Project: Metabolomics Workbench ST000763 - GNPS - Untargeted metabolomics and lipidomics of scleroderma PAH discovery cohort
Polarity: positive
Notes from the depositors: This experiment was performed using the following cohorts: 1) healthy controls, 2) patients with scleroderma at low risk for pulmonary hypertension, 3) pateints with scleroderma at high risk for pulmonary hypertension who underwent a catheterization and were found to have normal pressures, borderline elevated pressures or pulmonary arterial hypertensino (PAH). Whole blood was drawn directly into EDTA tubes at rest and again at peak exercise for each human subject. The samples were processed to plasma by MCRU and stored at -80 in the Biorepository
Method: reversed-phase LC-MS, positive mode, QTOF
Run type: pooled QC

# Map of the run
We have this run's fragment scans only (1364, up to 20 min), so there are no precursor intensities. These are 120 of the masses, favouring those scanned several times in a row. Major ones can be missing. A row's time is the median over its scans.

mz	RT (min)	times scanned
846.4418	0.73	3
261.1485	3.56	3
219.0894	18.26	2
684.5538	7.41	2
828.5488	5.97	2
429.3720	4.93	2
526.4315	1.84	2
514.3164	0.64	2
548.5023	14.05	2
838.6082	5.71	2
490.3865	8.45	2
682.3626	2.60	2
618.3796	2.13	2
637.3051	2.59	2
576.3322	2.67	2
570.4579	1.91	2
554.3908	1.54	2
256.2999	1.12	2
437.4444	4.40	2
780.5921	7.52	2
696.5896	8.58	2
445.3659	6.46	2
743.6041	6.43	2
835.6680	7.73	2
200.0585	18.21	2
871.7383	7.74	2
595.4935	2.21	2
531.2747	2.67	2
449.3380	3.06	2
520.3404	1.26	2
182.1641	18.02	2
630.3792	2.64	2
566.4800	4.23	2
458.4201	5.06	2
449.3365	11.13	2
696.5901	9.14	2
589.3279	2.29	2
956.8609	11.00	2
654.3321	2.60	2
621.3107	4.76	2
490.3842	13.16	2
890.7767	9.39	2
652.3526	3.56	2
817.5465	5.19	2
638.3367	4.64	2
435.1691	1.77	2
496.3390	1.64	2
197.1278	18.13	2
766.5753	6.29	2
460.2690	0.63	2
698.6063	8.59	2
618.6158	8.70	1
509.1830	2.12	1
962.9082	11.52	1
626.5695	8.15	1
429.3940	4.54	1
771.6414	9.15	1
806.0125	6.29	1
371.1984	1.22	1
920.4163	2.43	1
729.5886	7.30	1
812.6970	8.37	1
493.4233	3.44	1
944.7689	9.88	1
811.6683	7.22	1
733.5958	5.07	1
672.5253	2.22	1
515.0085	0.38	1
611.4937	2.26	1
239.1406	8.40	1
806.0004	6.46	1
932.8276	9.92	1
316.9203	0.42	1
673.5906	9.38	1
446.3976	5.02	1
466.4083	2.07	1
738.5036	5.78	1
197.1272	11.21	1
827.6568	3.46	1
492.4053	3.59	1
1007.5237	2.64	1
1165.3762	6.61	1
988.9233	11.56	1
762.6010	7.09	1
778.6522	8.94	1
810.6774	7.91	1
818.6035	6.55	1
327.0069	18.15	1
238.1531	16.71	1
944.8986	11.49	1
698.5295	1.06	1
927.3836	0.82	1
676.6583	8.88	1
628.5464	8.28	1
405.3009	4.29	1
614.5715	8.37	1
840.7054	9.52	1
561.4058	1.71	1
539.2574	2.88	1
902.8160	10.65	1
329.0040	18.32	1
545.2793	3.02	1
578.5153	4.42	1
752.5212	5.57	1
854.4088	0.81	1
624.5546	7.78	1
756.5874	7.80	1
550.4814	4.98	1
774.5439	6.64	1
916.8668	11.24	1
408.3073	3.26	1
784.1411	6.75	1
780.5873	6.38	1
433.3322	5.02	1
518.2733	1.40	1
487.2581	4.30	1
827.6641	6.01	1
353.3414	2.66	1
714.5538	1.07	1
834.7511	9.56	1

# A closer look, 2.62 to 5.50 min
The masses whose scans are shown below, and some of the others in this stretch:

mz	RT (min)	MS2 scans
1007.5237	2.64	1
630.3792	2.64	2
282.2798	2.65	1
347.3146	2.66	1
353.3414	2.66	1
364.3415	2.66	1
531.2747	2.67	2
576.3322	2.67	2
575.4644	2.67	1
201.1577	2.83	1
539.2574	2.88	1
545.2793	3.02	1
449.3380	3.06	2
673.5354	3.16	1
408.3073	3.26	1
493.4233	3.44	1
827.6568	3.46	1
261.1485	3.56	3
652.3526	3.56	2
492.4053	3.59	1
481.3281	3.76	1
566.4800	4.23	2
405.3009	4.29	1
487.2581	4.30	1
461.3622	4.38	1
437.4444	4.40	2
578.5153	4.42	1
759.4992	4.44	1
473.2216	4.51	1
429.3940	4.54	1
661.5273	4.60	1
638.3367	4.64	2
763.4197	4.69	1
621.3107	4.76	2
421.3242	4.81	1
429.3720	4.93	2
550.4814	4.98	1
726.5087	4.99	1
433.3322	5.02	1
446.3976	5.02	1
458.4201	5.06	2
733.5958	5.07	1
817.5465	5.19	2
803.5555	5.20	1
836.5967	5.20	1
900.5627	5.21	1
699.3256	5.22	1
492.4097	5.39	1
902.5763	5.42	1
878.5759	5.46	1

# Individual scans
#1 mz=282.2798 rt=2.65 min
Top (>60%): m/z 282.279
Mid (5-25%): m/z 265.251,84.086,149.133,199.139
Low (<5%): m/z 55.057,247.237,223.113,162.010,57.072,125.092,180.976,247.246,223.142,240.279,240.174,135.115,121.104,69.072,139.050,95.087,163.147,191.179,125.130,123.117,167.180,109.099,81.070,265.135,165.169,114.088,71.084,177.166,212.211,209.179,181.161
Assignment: Ion formula C18H36NO+; adduct and structure open.

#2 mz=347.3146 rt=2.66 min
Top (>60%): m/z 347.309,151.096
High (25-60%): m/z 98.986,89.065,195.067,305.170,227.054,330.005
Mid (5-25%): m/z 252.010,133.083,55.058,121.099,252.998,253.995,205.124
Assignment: Ion formula C20H43O4+; adduct and structure open. A better scan would help confirm this.

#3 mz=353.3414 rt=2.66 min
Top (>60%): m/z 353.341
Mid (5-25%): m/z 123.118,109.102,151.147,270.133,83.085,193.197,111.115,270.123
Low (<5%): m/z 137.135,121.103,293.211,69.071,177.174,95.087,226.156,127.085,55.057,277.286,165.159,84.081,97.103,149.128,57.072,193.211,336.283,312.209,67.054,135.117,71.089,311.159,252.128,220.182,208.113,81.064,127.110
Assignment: Small ions: 149.128 C6H17N2O2+, 135.117 C10H15+, 123.118 C9H15+, 109.102 C8H13+, 84.081 C5H10N+, 83.085 C6H11+, 67.054 C5H7+. Often a marker: 84.081 (lysine or pipecolate immonium); isomers are possible.

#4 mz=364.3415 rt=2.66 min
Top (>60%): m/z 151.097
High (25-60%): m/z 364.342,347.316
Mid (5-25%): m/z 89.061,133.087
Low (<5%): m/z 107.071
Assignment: Likely 2-[2-(2-tetradecoxyethoxy)ethoxy]ethanol, CCCCCCCCCCCCCCOCCOCCOCCO or a close isomer (C20H42O4, [M+NH4]+). Confidence 0.72. Class: Organooxygen compounds.
Fragment ions: 151.097 = C6H15O4+; 347.316 = C20H43O4+ (loss of NH3); 364.342 = precursor

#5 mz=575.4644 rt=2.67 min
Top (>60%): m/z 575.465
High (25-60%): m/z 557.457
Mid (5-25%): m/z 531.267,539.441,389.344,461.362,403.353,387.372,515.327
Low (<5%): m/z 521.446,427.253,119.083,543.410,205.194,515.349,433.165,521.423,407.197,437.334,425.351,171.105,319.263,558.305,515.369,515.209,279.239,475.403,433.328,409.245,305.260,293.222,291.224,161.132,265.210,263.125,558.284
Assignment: Tentative composition C36H63O5+. A better scan would help confirm this. Confidence 0.76.
Fragment ions: 205.194 = C15H25+; 319.263 = C21H35O2+; 389.344 = C26H45O2+; 461.362 = C29H49O4+; 521.423 = C32H57O5+ (loss of C4H6); 557.457 = C36H61O4+ (loss of H2O); 575.465 = precursor

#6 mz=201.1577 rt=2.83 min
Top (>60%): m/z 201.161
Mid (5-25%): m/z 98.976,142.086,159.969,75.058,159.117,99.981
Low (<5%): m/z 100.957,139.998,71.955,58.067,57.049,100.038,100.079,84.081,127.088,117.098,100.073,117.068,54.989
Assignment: Neutral losses: C3H9N to 142.086.

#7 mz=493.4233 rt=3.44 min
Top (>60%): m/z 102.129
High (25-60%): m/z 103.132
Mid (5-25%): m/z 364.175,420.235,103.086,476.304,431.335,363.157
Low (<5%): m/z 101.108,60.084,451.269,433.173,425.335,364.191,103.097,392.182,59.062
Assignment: Small ions: 103.086 C4H11N2O+, 102.129 C6H16N+.

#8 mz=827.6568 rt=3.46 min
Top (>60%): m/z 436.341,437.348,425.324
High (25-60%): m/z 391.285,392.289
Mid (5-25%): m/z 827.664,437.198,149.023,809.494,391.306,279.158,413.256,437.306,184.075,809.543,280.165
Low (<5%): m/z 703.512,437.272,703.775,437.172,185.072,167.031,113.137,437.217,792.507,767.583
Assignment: Ion C46H92NaO10+, likely [2M+Na]+ of C23H46O5; structure open. This ion alone may not settle the call. Confidence 0.71.
Fragment ions: 149.023 = C8H5O3+; 391.306 = C21H43O6+; 413.256 = C22H37O7+; 437.348 = C23H49O7+; 827.664 = precursor

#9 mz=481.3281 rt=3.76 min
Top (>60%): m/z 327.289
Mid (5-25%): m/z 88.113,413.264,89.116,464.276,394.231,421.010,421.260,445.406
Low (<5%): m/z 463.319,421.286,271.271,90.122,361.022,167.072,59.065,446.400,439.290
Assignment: Candidate ion formulas, none certain: C26H45N2O6+, score 0.51. If right, neutral C26H44N2O6, [M+H]+. Under C26H45N2O6+: assigned product ions: 463.319 C26H43N2O5+, 421.260 C24H37O6+, 413.264 C21H37N2O6+, 327.289 C20H39O3+.

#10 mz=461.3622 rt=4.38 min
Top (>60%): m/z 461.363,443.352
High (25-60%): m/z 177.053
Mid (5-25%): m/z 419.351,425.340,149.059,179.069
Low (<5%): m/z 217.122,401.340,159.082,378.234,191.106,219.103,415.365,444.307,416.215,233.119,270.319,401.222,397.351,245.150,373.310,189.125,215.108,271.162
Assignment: Ion formula C29H49O4+; adduct and structure open. Confidence 0.99. Class: Prenol lipids.
Chance of each structure for C29H48O4 [M+H]+: Cc1c(C)c2c(c(C(=O)O)c1O)CCC(C)(CCCC(C)CCCC(C)CCCC(C)C)O2, p=27%; Cc1c(O)c(C)c(C(=O)O)c2c1CCC(C)(CCCC(C)CCCC(C)CCCC(C)C)O2, p=23%; Cc1c(O)c(C(=O)O)c(C)c2c1CCC(C)(CCCC(C)CCCC(C)CCCC(C)C)O2 (in silico), p=5%; CCCCCCCCCCCCCCCCC1(C)CCc2c(c(C)c(C)c(O)c2C(=O)O)O1, p=4%; none of these, p=41%
Fragment ions: 149.059 = C9H9O2+; 217.122 = C14H17O2+; 419.351 = C27H47O3+ (loss of C2H2O); 425.340 = C29H45O2+ (loss of 2 H2O); 443.352 = C29H47O3+ (loss of H2O); 461.363 = precursor

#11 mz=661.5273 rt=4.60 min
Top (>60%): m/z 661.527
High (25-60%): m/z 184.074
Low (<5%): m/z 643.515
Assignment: Ion C36H74N2O6P+, likely [M+H]+ of C36H73N2O6P; structure open. Confidence 0.99. Class: Sphingolipids.
Fragment ions: 184.074 = C5H15NO4P+; 661.527 = precursor

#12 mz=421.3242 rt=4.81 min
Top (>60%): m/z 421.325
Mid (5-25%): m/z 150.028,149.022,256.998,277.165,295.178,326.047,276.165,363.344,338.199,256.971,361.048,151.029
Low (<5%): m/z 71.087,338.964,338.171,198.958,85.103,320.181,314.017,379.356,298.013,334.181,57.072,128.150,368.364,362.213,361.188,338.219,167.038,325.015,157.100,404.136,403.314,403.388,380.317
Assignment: Neutral losses: H2O to 403.314. Small ions: 71.087 C5H11+.

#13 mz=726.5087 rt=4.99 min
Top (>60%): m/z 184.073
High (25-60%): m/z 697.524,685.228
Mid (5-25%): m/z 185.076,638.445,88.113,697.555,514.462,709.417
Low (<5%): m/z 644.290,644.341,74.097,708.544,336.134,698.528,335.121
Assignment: Fragments are those of a phosphatidylcholine. Mass fits PC 32:4, C40H72NO8P, as [M+H]+.
Fragment ions: 74.097 = C4H12N+; 184.073 = C5H15NO4P+; 514.462 = C34H60NO2+; 638.445 = C40H63O4P+•

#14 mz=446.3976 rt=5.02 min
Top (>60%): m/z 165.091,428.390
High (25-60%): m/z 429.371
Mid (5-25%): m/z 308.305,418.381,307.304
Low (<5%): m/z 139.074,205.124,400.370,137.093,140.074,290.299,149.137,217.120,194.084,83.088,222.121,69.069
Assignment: Formula only (level 4): C29H51NO2, [M+H]+.
Fragment ions: 165.091 = C10H13O2+; 428.390 = C29H50NO+ (loss of H2O); 429.371 = C29H49O2+ (loss of NH3)

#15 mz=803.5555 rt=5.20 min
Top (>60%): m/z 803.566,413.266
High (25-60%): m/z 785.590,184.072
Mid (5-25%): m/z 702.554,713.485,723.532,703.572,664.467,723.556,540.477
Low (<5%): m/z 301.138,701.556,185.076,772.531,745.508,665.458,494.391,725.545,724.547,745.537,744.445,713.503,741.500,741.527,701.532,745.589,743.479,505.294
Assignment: A weak lead: PC 34:4;O2, C42H76NO10P, [M+NH4]+. Confidence 0.56.
Fragment ions: 540.477 = C36H62NO2+; 713.485 = C38H70N2O8P+ (loss of C4H10O2)

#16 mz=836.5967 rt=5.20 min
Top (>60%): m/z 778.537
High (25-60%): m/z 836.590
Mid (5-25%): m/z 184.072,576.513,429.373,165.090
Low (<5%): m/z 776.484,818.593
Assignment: A weak lead: Hex2Cer 32:1;O2, C44H83NO13, [M+H]+. The selected precursor is its M+2 isotope peak. Confidence 0.54.

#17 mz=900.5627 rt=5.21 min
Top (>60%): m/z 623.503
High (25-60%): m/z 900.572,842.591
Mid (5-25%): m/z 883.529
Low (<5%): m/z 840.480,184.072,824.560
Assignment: phosphatidylinositol; PI 38:6; C47H79O13P; [M+NH4]+.
Fragment ions: 883.529 = C47H80O13P+ (loss of NH3); 900.572 = precursor

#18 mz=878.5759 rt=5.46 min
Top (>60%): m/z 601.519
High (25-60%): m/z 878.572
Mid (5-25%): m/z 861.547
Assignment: Ion C45H85NO13P+, likely [M+NH4]+ of C45H81O13P; structure open. Confidence 0.90. Class: Glycerophospholipids.
Fragment ions: 601.519 = C39H69O4+; 861.547 = C45H82O13P+ (loss of NH3); 878.572 = precursor

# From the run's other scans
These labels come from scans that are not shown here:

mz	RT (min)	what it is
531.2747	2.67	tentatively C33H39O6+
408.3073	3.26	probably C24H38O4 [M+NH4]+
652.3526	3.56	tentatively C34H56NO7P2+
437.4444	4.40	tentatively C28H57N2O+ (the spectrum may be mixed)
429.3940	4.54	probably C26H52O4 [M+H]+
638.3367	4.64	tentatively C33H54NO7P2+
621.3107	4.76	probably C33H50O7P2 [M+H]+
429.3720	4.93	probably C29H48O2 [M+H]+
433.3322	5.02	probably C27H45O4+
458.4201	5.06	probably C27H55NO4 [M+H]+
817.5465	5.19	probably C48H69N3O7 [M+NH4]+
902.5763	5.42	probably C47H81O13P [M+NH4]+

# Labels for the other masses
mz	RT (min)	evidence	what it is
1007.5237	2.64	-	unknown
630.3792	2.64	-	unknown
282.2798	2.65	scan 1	probably C18H36NO+
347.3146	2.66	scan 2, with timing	probably [M+H]+ of the molecule that gives 364.3415 (likely 2-[2-(2-tetradecoxyethoxy)ethoxy]ethanol or an isomer), usually a lab contaminant
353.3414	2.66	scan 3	unknown
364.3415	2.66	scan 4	likely 2-[2-(2-tetradecoxyethoxy)ethoxy]ethanol or an isomer, C20H42O4 [M+NH4]+, usually a lab contaminant
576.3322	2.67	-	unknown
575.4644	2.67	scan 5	tentatively C36H63O5+
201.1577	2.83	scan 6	unknown
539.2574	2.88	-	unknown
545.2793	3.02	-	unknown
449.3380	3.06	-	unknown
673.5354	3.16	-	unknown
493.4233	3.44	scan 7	unknown
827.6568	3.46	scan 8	probably C23H46O5 [2M+Na]+
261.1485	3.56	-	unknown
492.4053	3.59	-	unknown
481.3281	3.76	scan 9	unknown
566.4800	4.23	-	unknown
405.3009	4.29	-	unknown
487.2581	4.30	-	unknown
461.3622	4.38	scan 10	C29H49O4+
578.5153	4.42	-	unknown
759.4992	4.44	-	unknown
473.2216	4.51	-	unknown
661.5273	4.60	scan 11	probably C36H73N2O6P [M+H]+
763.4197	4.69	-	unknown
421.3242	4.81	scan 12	unknown
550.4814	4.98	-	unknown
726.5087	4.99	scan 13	PC 32:4, C40H72NO8P [M+H]+
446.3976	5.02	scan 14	probably C29H51NO2 [M+H]+
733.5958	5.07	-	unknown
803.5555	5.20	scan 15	tentatively PC 34:4;O2, C42H76NO10P [M+NH4]+
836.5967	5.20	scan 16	perhaps an isotope peak of C44H84NO13+
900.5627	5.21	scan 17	PI 38:6, C47H79O13P [M+NH4]+
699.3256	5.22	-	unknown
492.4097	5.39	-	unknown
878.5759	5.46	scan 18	probably C45H81O13P [M+NH4]+

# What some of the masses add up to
- At 2.66 min, 2 masses probably come from one molecule, likely 2-[2-(2-tetradecoxyethoxy)ethoxy]ethanol or an isomer (C20H42O4), usually a lab contaminant: 364.3415 [M+NH4]+ and 347.3146 [M+H]+.